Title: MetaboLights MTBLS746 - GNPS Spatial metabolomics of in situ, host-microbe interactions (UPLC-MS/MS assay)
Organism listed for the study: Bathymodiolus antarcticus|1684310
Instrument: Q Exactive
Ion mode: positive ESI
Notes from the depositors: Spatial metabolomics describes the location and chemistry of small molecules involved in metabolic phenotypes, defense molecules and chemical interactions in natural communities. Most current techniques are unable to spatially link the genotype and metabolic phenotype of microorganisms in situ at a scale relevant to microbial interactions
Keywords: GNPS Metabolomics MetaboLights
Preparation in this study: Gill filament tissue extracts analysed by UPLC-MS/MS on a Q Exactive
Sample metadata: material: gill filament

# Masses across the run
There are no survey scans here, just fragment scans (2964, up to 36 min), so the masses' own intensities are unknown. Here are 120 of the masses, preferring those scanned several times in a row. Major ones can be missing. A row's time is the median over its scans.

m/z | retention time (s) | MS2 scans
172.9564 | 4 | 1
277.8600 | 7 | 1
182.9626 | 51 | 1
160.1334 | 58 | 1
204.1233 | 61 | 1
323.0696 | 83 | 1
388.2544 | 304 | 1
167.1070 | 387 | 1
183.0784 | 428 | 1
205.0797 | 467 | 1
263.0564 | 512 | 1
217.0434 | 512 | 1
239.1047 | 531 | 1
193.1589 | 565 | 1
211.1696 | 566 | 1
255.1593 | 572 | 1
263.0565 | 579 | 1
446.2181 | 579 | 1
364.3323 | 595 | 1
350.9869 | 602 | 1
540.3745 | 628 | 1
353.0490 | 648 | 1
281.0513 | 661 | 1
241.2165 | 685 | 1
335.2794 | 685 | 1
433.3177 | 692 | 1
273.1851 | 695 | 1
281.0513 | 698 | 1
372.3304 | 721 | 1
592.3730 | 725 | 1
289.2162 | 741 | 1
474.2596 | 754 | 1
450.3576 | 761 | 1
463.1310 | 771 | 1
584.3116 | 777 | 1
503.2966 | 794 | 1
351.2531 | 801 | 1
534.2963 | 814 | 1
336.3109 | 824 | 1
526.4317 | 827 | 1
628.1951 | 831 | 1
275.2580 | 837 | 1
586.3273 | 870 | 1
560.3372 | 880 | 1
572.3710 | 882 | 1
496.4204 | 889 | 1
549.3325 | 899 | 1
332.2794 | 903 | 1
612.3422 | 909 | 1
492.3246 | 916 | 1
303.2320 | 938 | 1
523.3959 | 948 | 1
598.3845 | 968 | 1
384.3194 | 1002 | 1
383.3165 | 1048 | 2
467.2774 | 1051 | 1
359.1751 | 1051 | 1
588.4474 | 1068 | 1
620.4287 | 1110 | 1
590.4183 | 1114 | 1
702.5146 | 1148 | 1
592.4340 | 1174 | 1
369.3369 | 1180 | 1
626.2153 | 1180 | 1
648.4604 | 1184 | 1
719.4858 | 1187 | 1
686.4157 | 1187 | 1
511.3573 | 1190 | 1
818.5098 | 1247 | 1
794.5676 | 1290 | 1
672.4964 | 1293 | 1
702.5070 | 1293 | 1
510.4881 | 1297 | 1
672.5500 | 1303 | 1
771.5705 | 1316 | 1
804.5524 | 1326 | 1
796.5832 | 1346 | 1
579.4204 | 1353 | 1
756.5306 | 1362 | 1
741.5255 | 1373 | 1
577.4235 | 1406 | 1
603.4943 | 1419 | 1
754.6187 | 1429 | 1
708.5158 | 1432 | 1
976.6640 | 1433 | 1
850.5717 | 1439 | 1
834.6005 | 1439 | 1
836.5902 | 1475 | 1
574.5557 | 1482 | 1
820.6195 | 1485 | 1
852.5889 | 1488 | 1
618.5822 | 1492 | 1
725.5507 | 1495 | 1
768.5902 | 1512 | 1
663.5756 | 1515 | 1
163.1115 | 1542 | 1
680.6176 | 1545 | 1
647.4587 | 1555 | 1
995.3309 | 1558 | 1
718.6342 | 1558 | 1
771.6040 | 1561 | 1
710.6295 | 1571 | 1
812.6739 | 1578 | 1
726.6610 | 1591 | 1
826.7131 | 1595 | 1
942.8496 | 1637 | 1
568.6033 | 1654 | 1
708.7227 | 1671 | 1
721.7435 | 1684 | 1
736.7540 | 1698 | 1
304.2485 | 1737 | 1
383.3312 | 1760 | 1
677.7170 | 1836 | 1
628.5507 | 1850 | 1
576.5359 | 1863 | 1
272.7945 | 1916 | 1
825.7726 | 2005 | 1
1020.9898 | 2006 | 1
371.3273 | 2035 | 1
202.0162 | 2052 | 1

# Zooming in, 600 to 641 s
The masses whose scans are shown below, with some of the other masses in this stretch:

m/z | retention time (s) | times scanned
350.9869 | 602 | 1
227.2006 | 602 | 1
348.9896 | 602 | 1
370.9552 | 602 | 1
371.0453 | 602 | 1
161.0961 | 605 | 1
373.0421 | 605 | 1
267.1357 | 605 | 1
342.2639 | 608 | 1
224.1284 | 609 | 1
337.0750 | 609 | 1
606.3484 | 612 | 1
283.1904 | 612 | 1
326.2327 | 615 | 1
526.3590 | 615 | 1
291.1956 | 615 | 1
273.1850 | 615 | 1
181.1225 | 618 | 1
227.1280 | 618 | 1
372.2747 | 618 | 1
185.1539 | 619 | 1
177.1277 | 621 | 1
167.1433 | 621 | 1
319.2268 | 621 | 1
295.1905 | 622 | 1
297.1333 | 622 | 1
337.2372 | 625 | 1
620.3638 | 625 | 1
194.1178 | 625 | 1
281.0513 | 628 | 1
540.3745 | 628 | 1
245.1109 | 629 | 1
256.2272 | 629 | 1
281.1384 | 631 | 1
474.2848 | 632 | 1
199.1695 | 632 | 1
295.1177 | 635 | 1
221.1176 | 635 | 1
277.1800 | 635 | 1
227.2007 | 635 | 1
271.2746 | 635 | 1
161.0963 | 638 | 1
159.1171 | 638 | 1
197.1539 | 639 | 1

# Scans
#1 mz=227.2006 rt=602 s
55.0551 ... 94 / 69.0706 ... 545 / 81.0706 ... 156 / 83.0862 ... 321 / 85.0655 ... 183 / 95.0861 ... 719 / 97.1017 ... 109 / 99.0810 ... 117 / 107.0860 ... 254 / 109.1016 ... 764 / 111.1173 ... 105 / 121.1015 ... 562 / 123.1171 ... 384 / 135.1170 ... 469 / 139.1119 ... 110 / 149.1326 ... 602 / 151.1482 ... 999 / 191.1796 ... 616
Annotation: Ion C14H27O2+, likely [M+H]+ of C14H26O2; structure open.
Peak formulas, by exact mass:
191.1796: C14H23+ loss of 2 H2O
151.1482: C11H19+ loss of C3H8O2
149.1326: C11H17+
139.1119: C9H15O+ loss of C5H12O
123.1171: C9H15+ loss of C5H12O2
121.1015: C9H13+
111.1173: C8H15+ loss of C6H12O2
109.1016: C8H13+ loss of C6H14O2
107.0860: C8H11+
99.0810: C6H11O+ loss of C8H16O
97.1017: C7H13+ loss of C7H14O2
95.0861: C7H11+ loss of C7H16O2
85.0655: C5H9O+ loss of C9H18O
83.0862: C6H11+ loss of C8H16O2
81.0706: C6H9+ loss of C8H18O2
69.0706: C5H9+ loss of C9H18O2
55.0551: C4H7+ loss of C10H20O2

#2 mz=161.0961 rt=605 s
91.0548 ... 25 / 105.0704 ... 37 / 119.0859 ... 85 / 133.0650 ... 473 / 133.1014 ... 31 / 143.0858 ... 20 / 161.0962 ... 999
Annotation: Composition C11H13O+; not identified further.
Peak formulas, by exact mass:
161.0962: C11H13O+ (precursor)
143.0858: C11H11+ loss of H2O
133.1014: C10H13+ loss of CO
133.0650: C9H9O+ loss of C2H4
119.0859: C9H11+ loss of C2H2O
105.0704: C8H9+ loss of C3H4O
91.0548: C7H7+ loss of C4H6O

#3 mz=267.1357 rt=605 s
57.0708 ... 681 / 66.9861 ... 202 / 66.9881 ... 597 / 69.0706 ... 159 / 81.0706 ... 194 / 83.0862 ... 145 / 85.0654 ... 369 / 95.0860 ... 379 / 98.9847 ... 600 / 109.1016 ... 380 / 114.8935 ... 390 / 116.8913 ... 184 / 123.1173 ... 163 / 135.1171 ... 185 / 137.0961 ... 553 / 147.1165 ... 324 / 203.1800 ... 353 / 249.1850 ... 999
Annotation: Ion formula probably C13H24KO3+. Another ion of the same compound would help confirm this.
Peak formulas, by exact mass:
147.1165: C11H15+
137.0961: C9H13O+
135.1171: C10H15+
123.1173: C9H15+ loss of C4H9KO3
109.1016: C8H13+ loss of C5H11KO3
98.9847: C2H4KO2+ loss of C11H20O
95.0860: C7H11+ loss of C6H13KO3
85.0654: C5H9O+ loss of C8H15KO2
83.0862: C6H11+ loss of C7H13KO3
81.0706: C6H9+ loss of C7H15KO3
69.0706: C5H9+ loss of C8H15KO3
57.0708: C4H9+

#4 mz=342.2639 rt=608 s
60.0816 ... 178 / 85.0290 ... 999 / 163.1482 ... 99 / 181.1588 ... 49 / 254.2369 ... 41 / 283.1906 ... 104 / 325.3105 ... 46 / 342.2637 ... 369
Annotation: acylcarnitine; CAR 12:1; C19H35NO4; [M+H]+.
Peak formulas, by exact mass:
342.2637: C19H36NO4+ (precursor)
283.1906: C16H27O4+ loss of C3H9N
181.1588: C12H21O+ loss of C7H15NO3
163.1482: C12H19+ loss of C7H17NO4
85.0290: C4H5O2+
60.0816: C3H10N+

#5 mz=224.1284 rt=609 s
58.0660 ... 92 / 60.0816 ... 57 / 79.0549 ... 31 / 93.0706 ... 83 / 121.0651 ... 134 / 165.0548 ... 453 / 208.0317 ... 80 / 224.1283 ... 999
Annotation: Composition C12H18NO3+; not identified further.
Peak formulas, by exact mass:
224.1283: C12H18NO3+ (precursor)
165.0548: C9H9O3+ loss of C3H9N
121.0651: C8H9O+ loss of C4H9NO2
93.0706: C7H9+ loss of C5H9NO3
79.0549: C6H7+ loss of C6H11NO3
60.0816: C3H10N+ loss of C9H8O3
58.0660: C3H8N+ loss of C9H10O3

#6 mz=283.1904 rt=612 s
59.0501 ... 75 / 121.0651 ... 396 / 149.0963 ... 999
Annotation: Ion C16H27O4+, likely [M+H]+ of C16H26O4; structure open.
Peak formulas, by exact mass:
149.0963: C10H13O+ loss of C6H14O3
121.0651: C8H9O+ loss of C8H18O3
59.0501: C3H7O+

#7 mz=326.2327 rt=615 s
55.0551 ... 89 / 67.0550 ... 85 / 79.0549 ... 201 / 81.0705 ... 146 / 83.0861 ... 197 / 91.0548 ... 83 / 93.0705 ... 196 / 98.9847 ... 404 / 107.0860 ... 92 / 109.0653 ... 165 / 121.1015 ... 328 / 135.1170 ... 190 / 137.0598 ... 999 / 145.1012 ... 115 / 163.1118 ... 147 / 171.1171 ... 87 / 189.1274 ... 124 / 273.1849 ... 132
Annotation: Ion C18H32NO4+, likely [M+NH4]+ of C18H28O4; structure open.
Peak formulas, by exact mass:
171.1171: C13H15+
163.1118: C11H15O+ loss of C7H17NO3
145.1012: C11H13+
137.0598: C8H9O2+ loss of C10H23NO2
135.1170: C10H15+ loss of C8H17NO4
121.1015: C9H13+
109.0653: C7H9O+
107.0860: C8H11+
93.0705: C7H9+
91.0548: C7H7+
83.0861: C6H11+
81.0705: C6H9+
79.0549: C6H7+
67.0550: C5H7+
55.0551: C4H7+

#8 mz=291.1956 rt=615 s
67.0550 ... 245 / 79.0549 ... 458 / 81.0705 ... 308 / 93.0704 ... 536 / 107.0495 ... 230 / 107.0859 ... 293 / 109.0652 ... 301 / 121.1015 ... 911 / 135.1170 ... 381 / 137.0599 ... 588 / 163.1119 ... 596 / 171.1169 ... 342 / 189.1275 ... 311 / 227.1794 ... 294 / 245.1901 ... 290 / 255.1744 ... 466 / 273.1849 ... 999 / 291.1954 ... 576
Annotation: Composition C18H27O3+; not identified further.
Peak formulas, by exact mass:
291.1954: C18H27O3+ (precursor)
255.1744: C18H23O+ loss of 2 H2O
245.1901: C17H25O+ loss of CH2O2
227.1794: C17H23+ loss of CH2O2 + H2O
189.1275: C13H17O+ loss of C5H10O2
171.1169: C13H15+ loss of C5H12O3
163.1119: C11H15O+ loss of C7H12O2
137.0599: C8H9O2+ loss of C10H18O
135.1170: C10H15+ loss of C8H12O3
121.1015: C9H13+ loss of C9H14O3
109.0652: C7H9O+ loss of C11H18O2
107.0859: C8H11+ loss of C10H16O3
107.0495: C7H7O+ loss of C11H20O2
93.0704: C7H9+ loss of C11H18O3
81.0705: C6H9+
79.0549: C6H7+
67.0550: C5H7+

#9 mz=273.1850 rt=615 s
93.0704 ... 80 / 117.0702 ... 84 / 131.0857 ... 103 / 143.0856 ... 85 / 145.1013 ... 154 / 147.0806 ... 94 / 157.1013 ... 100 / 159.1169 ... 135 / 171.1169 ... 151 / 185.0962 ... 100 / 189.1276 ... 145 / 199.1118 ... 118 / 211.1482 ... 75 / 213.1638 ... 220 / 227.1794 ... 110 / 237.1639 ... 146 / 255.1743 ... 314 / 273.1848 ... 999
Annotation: Composition C18H25O2+; not identified further.
Peak formulas, by exact mass:
273.1848: C18H25O2+ (precursor)
255.1743: C18H23O+ loss of H2O
237.1639: C18H21+ loss of 2 H2O
227.1794: C17H23+ loss of CH2O2
213.1638: C16H21+ loss of C2H4O2
211.1482: C16H19+ loss of C2H6O2
199.1118: C14H15O+ loss of C4H10O
189.1276: C13H17O+ loss of C5H8O
185.0962: C13H13O+ loss of C5H12O
171.1169: C13H15+ loss of C5H10O2
159.1169: C12H15+ loss of C6H10O2
157.1013: C12H13+ loss of C6H12O2
147.0806: C10H11O+ loss of C8H14O
145.1013: C11H13+ loss of C7H12O2
143.0856: C11H11+ loss of C7H14O2
131.0857: C10H11+ loss of C8H14O2
117.0702: C9H9+ loss of C9H16O2
93.0704: C7H9+ loss of C11H16O2

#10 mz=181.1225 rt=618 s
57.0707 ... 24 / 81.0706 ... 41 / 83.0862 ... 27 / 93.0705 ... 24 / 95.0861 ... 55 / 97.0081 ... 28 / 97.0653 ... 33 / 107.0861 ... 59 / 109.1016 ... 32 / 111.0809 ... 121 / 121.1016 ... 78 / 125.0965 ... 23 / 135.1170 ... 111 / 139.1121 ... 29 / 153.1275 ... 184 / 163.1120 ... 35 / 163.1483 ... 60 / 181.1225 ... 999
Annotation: Ion C11H17O2+, likely [M+H]+ of C11H16O2; structure open.
Peak formulas, by exact mass:
181.1225: C11H17O2+ (precursor)
163.1120: C11H15O+ loss of H2O
153.1275: C10H17O+ loss of CO
139.1121: C9H15O+ loss of C2H2O
135.1170: C10H15+ loss of CH2O2
125.0965: C8H13O+ loss of C3H4O
121.1016: C9H13+ loss of C2H4O2
111.0809: C7H11O+ loss of C4H6O
109.1016: C8H13+ loss of C3H4O2
107.0861: C8H11+ loss of C3H6O2
97.0653: C6H9O+ loss of C5H8O
95.0861: C7H11+ loss of C4H6O2
93.0705: C7H9+ loss of C4H8O2
83.0862: C6H11+ loss of C5H6O2
81.0706: C6H9+ loss of C5H8O2
57.0707: C4H9+ loss of C7H8O2

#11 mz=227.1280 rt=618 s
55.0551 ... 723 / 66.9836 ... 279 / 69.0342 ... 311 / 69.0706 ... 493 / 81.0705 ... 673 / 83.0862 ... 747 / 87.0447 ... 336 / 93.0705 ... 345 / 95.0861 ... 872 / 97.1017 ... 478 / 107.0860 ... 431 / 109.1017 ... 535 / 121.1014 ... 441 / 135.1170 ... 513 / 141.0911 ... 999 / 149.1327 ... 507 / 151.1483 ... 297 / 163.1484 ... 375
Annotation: Ion C12H19O4+, likely [M+H]+ of C12H18O4; structure open.
Peak formulas, by exact mass:
149.1327: C11H17+ loss of CH2O4
141.0911: C8H13O2+ loss of C4H6O2
135.1170: C10H15+ loss of C2H4O4
121.1014: C9H13+ loss of C3H6O4
109.1017: C8H13+ loss of C4H6O4
107.0860: C8H11+ loss of C4H8O4
97.1017: C7H13+ loss of C5H6O4
95.0861: C7H11+ loss of C5H8O4
93.0705: C7H9+ loss of C5H10O4
87.0447: C4H7O2+ loss of C8H12O2
83.0862: C6H11+ loss of C6H8O4
81.0705: C6H9+ loss of C6H10O4
69.0706: C5H9+ loss of C7H10O4
69.0342: C4H5O+ loss of C8H14O3
55.0551: C4H7+ loss of C8H12O4

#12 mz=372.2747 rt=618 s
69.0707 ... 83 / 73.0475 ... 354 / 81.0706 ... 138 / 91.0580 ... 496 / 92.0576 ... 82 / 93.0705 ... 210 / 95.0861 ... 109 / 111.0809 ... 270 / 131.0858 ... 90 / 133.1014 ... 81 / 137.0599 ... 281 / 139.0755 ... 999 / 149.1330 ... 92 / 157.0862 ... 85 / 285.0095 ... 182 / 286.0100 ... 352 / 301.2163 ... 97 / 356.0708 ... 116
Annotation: Ion C20H38NO5+, likely [M+NH4]+ of C20H34O5; structure open. Class: Fatty Acyls.
Peak formulas, by exact mass:
301.2163: C20H29O2+
157.0862: C8H13O3+
149.1330: C11H17+
139.0755: C8H11O2+
137.0599: C8H9O2+
133.1014: C10H13+
131.0858: C10H11+
111.0809: C7H11O+
95.0861: C7H11+
93.0705: C7H9+
81.0706: C6H9+
69.0707: C5H9+

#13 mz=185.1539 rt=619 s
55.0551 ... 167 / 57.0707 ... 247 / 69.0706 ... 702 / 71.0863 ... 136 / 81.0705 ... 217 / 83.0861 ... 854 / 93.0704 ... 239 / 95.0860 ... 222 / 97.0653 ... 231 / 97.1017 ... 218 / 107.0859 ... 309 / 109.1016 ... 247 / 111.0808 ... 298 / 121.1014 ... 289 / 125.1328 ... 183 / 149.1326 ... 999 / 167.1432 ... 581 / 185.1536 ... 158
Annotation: [M+H]+ of C11H20O2; probably delta-Undecalactone, CCCCCCC1CCCC(=O)O1 or a near isomer.
Peak formulas, by exact mass:
185.1536: C11H21O2+ (precursor)
167.1432: C11H19O+ loss of H2O
149.1326: C11H17+ loss of 2 H2O
125.1328: C9H17+ loss of C2H4O2
121.1014: C9H13+
111.0808: C7H11O+ loss of C4H10O
109.1016: C8H13+ loss of C3H8O2
107.0859: C8H11+
97.1017: C7H13+ loss of C4H8O2
97.0653: C6H9O+ loss of C5H12O
95.0860: C7H11+ loss of C4H10O2
93.0704: C7H9+
83.0861: C6H11+ loss of C5H10O2
81.0705: C6H9+ loss of C5H12O2
71.0863: C5H11+ loss of C6H10O2
69.0706: C5H9+ loss of C6H12O2
57.0707: C4H9+ loss of C7H12O2
55.0551: C4H7+ loss of C7H14O2
Ranked candidates:
delta-Undecalactone, CCCCCCC1CCCC(=O)O1 as [M+H]+: 0.31
11-hydroxyundecanoic acid, O=C(O)CCCCCCCCCCO as [M+H-H2O]+: 0.06
CCCCCCC1(C)CCC(=O)O1 as [M+H]+: 0.04
not listed: 0.59

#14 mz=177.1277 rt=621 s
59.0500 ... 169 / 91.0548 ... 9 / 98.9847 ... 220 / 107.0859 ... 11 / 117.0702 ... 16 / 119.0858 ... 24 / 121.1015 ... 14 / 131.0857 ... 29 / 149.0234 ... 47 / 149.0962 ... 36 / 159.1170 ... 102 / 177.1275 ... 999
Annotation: Composition C12H17O+; not identified further.
Peak formulas, by exact mass:
177.1275: C12H17O+ (precursor)
159.1170: C12H15+ loss of H2O
149.0962: C10H13O+ loss of C2H4
131.0857: C10H11+ loss of C2H6O
121.1015: C9H13+ loss of C3H4O
119.0858: C9H11+ loss of C3H6O
117.0702: C9H9+ loss of C3H8O
107.0859: C8H11+ loss of C4H6O
91.0548: C7H7+ loss of C5H10O
59.0500: C3H7O+ loss of C9H10

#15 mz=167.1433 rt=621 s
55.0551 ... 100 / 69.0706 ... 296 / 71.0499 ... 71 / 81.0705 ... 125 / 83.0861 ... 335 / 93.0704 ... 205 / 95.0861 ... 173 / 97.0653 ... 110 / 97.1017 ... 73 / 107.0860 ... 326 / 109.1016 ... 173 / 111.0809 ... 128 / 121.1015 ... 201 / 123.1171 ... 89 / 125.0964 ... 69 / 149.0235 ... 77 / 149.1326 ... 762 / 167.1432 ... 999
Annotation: Appears at about the same time as scan 13, and together they fit one molecule, C11H20O2, as [M+H]+ there and [M+H-H2O]+ here. So this ion is probably C11H19O+.
Peak formulas, by exact mass:
167.1432: C11H19O+ (precursor)
149.1326: C11H17+ loss of H2O
125.0964: C8H13O+ loss of C3H6
123.1171: C9H15+ loss of C2H4O
121.1015: C9H13+ loss of C2H6O
111.0809: C7H11O+ loss of C4H8
109.1016: C8H13+ loss of C3H6O
107.0860: C8H11+ loss of C3H8O
97.1017: C7H13+ loss of C4H6O
97.0653: C6H9O+ loss of C5H10
95.0861: C7H11+ loss of C4H8O
93.0704: C7H9+ loss of C4H10O
83.0861: C6H11+ loss of C5H8O
81.0705: C6H9+ loss of C5H10O
71.0499: C4H7O+ loss of C7H12
69.0706: C5H9+ loss of C6H10O
55.0551: C4H7+ loss of C7H12O

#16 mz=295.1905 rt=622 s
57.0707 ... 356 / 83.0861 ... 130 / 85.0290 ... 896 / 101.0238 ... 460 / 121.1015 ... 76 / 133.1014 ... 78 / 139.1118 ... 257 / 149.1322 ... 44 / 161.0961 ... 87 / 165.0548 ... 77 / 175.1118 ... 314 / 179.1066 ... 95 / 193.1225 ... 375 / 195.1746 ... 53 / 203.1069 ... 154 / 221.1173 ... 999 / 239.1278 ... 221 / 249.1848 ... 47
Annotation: Ion C17H27O4+, likely [M+H]+ of C17H26O4; structure open.
Peak formulas, by exact mass:
239.1278: C13H19O4+ loss of C4H8
221.1173: C13H17O3+ loss of C4H10O
195.1746: C13H23O+ loss of C4H4O3
193.1225: C12H17O2+ loss of C5H10O2
179.1066: C11H15O2+ loss of C6H12O2
175.1118: C12H15O+ loss of C5H12O3
165.0548: C9H9O3+ loss of C8H18O
161.0961: C11H13O+ loss of C6H14O3
149.1322: C11H17+ loss of C6H10O4
139.1118: C9H15O+ loss of C8H12O3
133.1014: C10H13+ loss of C7H14O4
121.1015: C9H13+ loss of C8H14O4
101.0238: C4H5O3+ loss of C13H22O
85.0290: C4H5O2+
83.0861: C6H11+
57.0707: C4H9+

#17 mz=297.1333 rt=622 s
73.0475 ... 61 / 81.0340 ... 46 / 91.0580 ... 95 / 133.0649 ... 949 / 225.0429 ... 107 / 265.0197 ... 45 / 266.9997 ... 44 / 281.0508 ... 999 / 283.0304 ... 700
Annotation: Composition C15H21O6+; not identified further. A better scan would help confirm this. Much of the strong signal is not assigned to this ion.

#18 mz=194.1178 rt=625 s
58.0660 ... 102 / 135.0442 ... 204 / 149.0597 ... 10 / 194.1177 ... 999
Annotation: Ion C11H16NO2+, likely [M+H]+ of C11H15NO2; structure open.
Peak formulas, by exact mass:
194.1177: C11H16NO2+ (precursor)
149.0597: C9H9O2+ loss of C2H7N
135.0442: C8H7O2+ loss of C3H9N
58.0660: C3H8N+ loss of C8H8O2
Ranked candidates for C11H15NO2 [M+H]+:
1,3-Benzodioxolylbutanamine, CCC(N)Cc1ccc2c(c1)OCO2: 0.35
3-[[ethyl(methyl)amino]methyl]benzoic acid, CCN(C)Cc1cccc(C(=O)O)c1: 0.05
not listed: 0.60

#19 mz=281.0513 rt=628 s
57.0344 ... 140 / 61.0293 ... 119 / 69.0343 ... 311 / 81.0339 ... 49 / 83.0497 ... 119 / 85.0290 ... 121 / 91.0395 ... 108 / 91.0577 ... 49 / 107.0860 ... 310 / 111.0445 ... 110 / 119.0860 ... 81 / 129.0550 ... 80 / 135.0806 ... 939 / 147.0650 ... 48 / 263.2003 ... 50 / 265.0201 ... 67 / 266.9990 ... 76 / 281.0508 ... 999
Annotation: By mass alone: 91.0395 C3H7O3+, 85.0290 C4H5O2+, 81.0339 C5H5O+, 69.0343 C4H5O+. Formula: undetermined. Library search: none.

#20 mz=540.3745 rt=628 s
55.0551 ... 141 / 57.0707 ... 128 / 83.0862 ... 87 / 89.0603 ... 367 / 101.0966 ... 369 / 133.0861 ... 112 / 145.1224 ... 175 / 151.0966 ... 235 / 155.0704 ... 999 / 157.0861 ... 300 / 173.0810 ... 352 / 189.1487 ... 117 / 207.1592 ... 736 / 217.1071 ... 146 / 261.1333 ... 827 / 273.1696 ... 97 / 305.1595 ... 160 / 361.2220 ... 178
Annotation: Ion C26H54NO10+, likely [M+NH4]+ of C26H50O10; structure open.
Peak formulas, by exact mass:
261.1333: C12H21O6+
217.1071: C10H17O5+
207.1592: C10H23O4+
189.1487: C10H21O3+
173.0810: C8H13O4+
157.0861: C8H13O3+
155.0704: C8H11O3+
151.0966: C6H15O4+
145.1224: C8H17O2+
133.0861: C6H13O3+
101.0966: C6H13O+
89.0603: C4H9O2+
83.0862: C6H11+
57.0707: C4H9+
55.0551: C4H7+
Ranked candidates for C26H50O10 [M+NH4]+:
bis[2-[2-(2-butoxyethoxy)ethoxy]ethyl] hexanedioate, CCCCOCCOCCOCCOC(=O)CCCCC(=O)OCCOCCOCCOCCCC: 0.47
not listed: 0.53

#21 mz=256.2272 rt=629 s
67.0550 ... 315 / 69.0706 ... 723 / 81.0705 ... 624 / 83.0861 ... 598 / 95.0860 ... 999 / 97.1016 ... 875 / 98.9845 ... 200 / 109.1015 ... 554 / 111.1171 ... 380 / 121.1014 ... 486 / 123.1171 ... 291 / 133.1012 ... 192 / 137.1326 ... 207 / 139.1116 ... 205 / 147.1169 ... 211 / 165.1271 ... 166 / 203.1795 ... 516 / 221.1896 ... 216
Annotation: Composition C15H30NO2+; not identified further.
Peak formulas, by exact mass:
203.1795: C15H23+ loss of 2 H2O + NH3
139.1116: C9H15O+ loss of C6H15NO
137.1326: C10H17+ loss of C5H13NO2
133.1012: C10H13+
123.1171: C9H15+ loss of C6H15NO2
121.1014: C9H13+
111.1171: C8H15+ loss of C7H15NO2
109.1015: C8H13+ loss of C7H17NO2
97.1016: C7H13+ loss of C8H17NO2
95.0860: C7H11+ loss of C8H19NO2
83.0861: C6H11+ loss of C9H19NO2
81.0705: C6H9+ loss of C9H21NO2
69.0706: C5H9+ loss of C10H21NO2
67.0550: C5H7+ loss of C10H23NO2

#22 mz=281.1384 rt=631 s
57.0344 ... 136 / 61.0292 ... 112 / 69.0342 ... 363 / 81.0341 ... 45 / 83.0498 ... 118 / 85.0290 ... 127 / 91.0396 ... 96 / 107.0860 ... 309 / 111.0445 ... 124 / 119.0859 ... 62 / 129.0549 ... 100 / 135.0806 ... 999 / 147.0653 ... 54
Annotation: Composition C15H21O5+; not identified further.
Peak formulas, by exact mass:
147.0653: C6H11O4+ loss of C9H10O
135.0806: C9H11O+ loss of C6H10O4
129.0549: C6H9O3+ loss of C9H12O2
119.0859: C9H11+ loss of C6H10O5
111.0445: C6H7O2+ loss of C9H14O3
107.0860: C8H11+ loss of C7H10O5
91.0396: C3H7O3+ loss of C12H14O2
85.0290: C4H5O2+ loss of C11H16O3
83.0498: C5H7O+ loss of C10H14O4
81.0341: C5H5O+
69.0342: C4H5O+
61.0292: C2H5O2+
57.0344: C3H5O+
Ranked candidates for C15H22O6 [M+H-H2O]+:
Cc1ccc(C2OC(CO)C(O)C(C(O)CO)O2)cc1C: 0.27
Cc1ccc(C2OCC(O)C(C(O)C(O)CO)O2)cc1C: 0.09
Cc1ccc(C2OCC(O)C(C(O)C(O)CO)O2)c(C)c1: 0.07
not listed: 0.57

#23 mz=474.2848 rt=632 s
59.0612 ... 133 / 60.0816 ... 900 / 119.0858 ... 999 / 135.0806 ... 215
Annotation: By mass alone: 135.0806 C9H11O+, 119.0858 C9H11+. Formula: undetermined. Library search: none.

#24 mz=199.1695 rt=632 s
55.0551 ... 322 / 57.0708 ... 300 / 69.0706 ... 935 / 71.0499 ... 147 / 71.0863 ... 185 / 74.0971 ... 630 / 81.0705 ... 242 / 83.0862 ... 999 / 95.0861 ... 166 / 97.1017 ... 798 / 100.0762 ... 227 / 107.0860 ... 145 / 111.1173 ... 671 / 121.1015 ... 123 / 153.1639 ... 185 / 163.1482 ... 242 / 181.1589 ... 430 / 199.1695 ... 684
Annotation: Ion C12H23O2+, likely [M+H]+ of C12H22O2; structure open.
Peak formulas, by exact mass:
199.1695: C12H23O2+ (precursor)
181.1589: C12H21O+ loss of H2O
163.1482: C12H19+ loss of 2 H2O
153.1639: C11H21+ loss of CH2O2
121.1015: C9H13+
111.1173: C8H15+ loss of C4H8O2
107.0860: C8H11+
97.1017: C7H13+ loss of C5H10O2
95.0861: C7H11+ loss of C5H12O2
83.0862: C6H11+ loss of C6H12O2
81.0705: C6H9+ loss of C6H14O2
71.0863: C5H11+ loss of C7H12O2
71.0499: C4H7O+ loss of C8H16O
69.0706: C5H9+ loss of C7H14O2
57.0708: C4H9+ loss of C8H14O2
55.0551: C4H7+ loss of C8H16O2
Ranked candidates for C12H22O2 [M+H]+:
5-Dodecanolide, CCCCCCCC1CCCC(=O)O1: 0.06
oct-7-enyl 2-methylpropanoate, C=CCCCCCCOC(=O)C(C)C: 0.04
not listed: 0.90

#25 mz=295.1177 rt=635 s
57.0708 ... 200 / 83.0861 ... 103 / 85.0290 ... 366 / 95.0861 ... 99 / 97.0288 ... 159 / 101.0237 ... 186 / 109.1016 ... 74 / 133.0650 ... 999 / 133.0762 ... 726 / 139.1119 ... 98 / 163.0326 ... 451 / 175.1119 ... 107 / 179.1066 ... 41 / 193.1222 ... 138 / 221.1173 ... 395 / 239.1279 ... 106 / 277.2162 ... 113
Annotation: Ion formula probably C15H19O6+.
Peak formulas, by exact mass:
239.1279: C13H19O4+ loss of C2O2
221.1173: C13H17O3+ loss of C2H2O3
193.1222: C12H17O2+ loss of C3H2O4
179.1066: C11H15O2+ loss of C4H4O4
175.1119: C12H15O+ loss of C3H4O5
139.1119: C9H15O+ loss of C6H4O5
133.0650: C9H9O+ loss of C6H10O5
109.1016: C8H13+ loss of C7H6O6
101.0237: C4H5O3+ loss of C11H14O3
97.0288: C5H5O2+ loss of C10H14O4
95.0861: C7H11+
85.0290: C4H5O2+
83.0861: C6H11+
57.0708: C4H9+
Ranked candidates for C15H18O6 [M+H]+:
C=C=Cc1ccc(OC2OC(CO)C(O)C(O)C2O)cc1: 0.08
2-(hydroxymethyl)-6-(3H-inden-1-yloxy)oxane-3,4,5-triol, OCC1OC(OC2=CCc3ccccc32)C(O)C(O)C1O: 0.04
not listed: 0.88

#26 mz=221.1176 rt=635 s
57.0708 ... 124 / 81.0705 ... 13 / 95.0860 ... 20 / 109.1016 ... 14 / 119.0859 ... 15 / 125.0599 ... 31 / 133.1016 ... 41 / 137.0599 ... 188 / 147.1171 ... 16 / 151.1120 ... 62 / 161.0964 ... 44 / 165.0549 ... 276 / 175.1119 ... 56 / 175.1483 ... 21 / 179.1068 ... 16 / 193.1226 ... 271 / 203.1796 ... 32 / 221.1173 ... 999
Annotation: Composition C13H17O3+; not identified further.
Peak formulas, by exact mass:
221.1173: C13H17O3+ (precursor)
193.1226: C12H17O2+ loss of CO
179.1068: C11H15O2+ loss of C2H2O
175.1119: C12H15O+ loss of CH2O2
165.0549: C9H9O3+ loss of C4H8
161.0964: C11H13O+ loss of C2H4O2
151.1120: C10H15O+ loss of C3H2O2
147.1171: C11H15+ loss of C2H2O3
137.0599: C8H9O2+ loss of C5H8O
133.1016: C10H13+ loss of C3H4O3
125.0599: C7H9O2+ loss of C6H8O
119.0859: C9H11+ loss of C4H6O3
109.1016: C8H13+ loss of C5H4O3
95.0860: C7H11+ loss of C6H6O3
81.0705: C6H9+ loss of C7H8O3
57.0708: C4H9+ loss of C9H8O3

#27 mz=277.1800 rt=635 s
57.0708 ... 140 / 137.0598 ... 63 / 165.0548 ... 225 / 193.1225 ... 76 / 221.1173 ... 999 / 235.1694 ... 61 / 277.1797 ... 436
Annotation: Composition C17H25O3+; not identified further.
Peak formulas, by exact mass:
277.1797: C17H25O3+ (precursor)
235.1694: C15H23O2+ loss of C2H2O
221.1173: C13H17O3+ loss of C4H8
193.1225: C12H17O2+ loss of C5H8O
165.0548: C9H9O3+ loss of C8H16
137.0598: C8H9O2+ loss of C9H16O
57.0708: C4H9+

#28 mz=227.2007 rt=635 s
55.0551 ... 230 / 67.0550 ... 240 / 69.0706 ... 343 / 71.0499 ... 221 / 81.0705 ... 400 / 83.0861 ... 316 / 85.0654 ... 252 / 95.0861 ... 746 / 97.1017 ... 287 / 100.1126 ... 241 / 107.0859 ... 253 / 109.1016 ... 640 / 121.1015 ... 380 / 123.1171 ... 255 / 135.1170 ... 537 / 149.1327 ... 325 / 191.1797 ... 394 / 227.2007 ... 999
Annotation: Ion C14H27O2+, likely [M+H]+ of C14H26O2; structure open.
Peak formulas, by exact mass:
227.2007: C14H27O2+ (precursor)
191.1797: C14H23+ loss of 2 H2O
149.1327: C11H17+
123.1171: C9H15+ loss of C5H12O2
121.1015: C9H13+
109.1016: C8H13+ loss of C6H14O2
107.0859: C8H11+
97.1017: C7H13+ loss of C7H14O2
95.0861: C7H11+ loss of C7H16O2
85.0654: C5H9O+ loss of C9H18O
83.0861: C6H11+ loss of C8H16O2
81.0705: C6H9+ loss of C8H18O2
71.0499: C4H7O+ loss of C10H20O
69.0706: C5H9+ loss of C9H18O2
67.0550: C5H7+ loss of C9H20O2
55.0551: C4H7+ loss of C10H20O2
Ranked candidates for C14H26O2 [M+H]+:
oxacyclopentadecan-8-one, O=C1CCCCCCCOCCCCCC1: 0.06
14-hydroxytetradec-9-en-2-one, CC(=O)CCCCCCC=CCCCCO: 0.05
tetradeca-5,9-diene-1,14-diol, OCCCCC=CCCC=CCCCCO: 0.04
not listed: 0.85

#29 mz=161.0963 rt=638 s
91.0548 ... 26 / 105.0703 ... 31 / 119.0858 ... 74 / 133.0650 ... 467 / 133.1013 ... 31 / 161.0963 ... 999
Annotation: Composition C11H13O+; not identified further.
Peak formulas, by exact mass:
161.0963: C11H13O+ (precursor)
133.1013: C10H13+ loss of CO
133.0650: C9H9O+ loss of C2H4
119.0858: C9H11+ loss of C2H2O
105.0703: C8H9+ loss of C3H4O
91.0548: C7H7+ loss of C4H6O

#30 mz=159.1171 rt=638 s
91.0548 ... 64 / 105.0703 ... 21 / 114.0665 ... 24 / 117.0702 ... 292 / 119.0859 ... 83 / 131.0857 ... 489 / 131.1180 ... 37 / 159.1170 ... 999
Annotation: Composition C12H15+; not identified further.
Peak formulas, by exact mass:
159.1170: C12H15+ (precursor)
131.0857: C10H11+ loss of C2H4
119.0859: C9H11+ loss of C3H4
117.0702: C9H9+ loss of C3H6
105.0703: C8H9+ loss of C4H6
91.0548: C7H7+ loss of C5H8

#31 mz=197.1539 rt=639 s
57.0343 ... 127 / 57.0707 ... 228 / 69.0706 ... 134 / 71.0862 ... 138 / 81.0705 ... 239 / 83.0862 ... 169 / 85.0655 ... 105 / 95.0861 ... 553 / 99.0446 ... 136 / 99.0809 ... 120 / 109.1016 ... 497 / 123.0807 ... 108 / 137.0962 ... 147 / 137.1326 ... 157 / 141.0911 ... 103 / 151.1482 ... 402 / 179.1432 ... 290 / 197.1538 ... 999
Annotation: Composition C12H21O2+; not identified further.
Peak formulas, by exact mass:
197.1538: C12H21O2+ (precursor)
179.1432: C12H19O+ loss of H2O
151.1482: C11H19+ loss of CH2O2
141.0911: C8H13O2+ loss of C4H8
137.1326: C10H17+ loss of C2H4O2
137.0962: C9H13O+ loss of C3H8O
123.0807: C8H11O+ loss of C4H10O
109.1016: C8H13+ loss of C4H8O2
99.0809: C6H11O+ loss of C6H10O
99.0446: C5H7O2+ loss of C7H14
95.0861: C7H11+ loss of C5H10O2
85.0655: C5H9O+ loss of C7H12O
83.0862: C6H11+ loss of C6H10O2
81.0705: C6H9+ loss of C6H12O2
71.0862: C5H11+ loss of C7H10O2
69.0706: C5H9+ loss of C7H12O2
57.0707: C4H9+ loss of C8H12O2
57.0343: C3H5O+ loss of C9H16O

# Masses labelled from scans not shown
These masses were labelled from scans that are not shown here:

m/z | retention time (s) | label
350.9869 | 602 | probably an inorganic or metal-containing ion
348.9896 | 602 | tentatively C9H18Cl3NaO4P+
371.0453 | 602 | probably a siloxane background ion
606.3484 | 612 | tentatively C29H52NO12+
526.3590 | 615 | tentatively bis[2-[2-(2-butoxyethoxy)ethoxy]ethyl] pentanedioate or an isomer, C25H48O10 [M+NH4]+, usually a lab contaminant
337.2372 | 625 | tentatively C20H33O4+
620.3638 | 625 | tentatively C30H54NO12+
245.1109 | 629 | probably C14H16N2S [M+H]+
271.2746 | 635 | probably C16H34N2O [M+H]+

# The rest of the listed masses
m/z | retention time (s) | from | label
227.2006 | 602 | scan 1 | probably C14H26O2 [M+H]+
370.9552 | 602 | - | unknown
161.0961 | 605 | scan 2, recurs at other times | C11H13O+ (perhaps background, or a peak's tail)
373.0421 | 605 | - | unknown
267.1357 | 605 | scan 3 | tentatively C13H24KO3+
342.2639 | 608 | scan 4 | CAR 12:1, C19H35NO4 [M+H]+
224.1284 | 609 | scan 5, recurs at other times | C12H18NO3+ (perhaps background, or a peak's tail)
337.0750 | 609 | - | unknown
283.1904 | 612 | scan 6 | probably C16H26O4 [M+H]+
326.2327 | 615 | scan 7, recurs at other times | probably C18H28O4 [M+NH4]+ (perhaps background, or a peak's tail)
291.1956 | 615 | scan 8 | C18H27O3+
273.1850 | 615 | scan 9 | C18H25O2+
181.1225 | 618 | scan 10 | probably C11H16O2 [M+H]+
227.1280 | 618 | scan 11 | probably C12H18O4 [M+H]+
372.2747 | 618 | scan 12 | probably C20H34O5 [M+NH4]+
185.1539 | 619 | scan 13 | likely delta-Undecalactone or an isomer, C11H20O2 [M+H]+
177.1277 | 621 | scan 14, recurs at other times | C12H17O+ (perhaps background, or a peak's tail)
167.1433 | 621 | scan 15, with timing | probably [M+H-H2O]+ of the molecule that gives 185.1539 (likely delta-Undecalactone or an isomer)
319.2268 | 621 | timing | probably [M+H-2H2O]+ of the molecule that gives 372.2747 (C20H34O5)
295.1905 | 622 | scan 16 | probably C17H26O4 [M+H]+
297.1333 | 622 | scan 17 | probably C15H21O6+ (the spectrum may be mixed)
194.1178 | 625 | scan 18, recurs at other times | probably C11H15NO2 [M+H]+ (perhaps background, or a peak's tail)
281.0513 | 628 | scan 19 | unknown
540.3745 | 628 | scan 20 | probably C26H50O10 [M+NH4]+
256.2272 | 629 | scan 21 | C15H30NO2+
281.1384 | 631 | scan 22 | C15H21O5+
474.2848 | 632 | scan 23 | unknown
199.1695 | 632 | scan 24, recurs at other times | probably C12H22O2 [M+H]+ (perhaps background, or a peak's tail)
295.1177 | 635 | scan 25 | tentatively C15H19O6+
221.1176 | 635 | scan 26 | C13H17O3+
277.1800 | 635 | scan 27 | C17H25O3+
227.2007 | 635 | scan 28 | probably C14H26O2 [M+H]+
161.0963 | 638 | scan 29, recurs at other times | C11H13O+ (perhaps background, or a peak's tail)
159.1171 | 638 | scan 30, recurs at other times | C12H15+ (perhaps background, or a peak's tail)
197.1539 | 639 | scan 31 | C12H21O2+

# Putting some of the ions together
- At 618 s, 2 masses probably come from one molecule, C20H34O5: 372.2747 [M+NH4]+ and 319.2268 [M+H-2H2O]+.
- At 619 s, 2 masses probably come from one molecule, likely delta-Undecalactone or an isomer (C11H20O2): 185.1539 [M+H]+ and 167.1433 [M+H-H2O]+.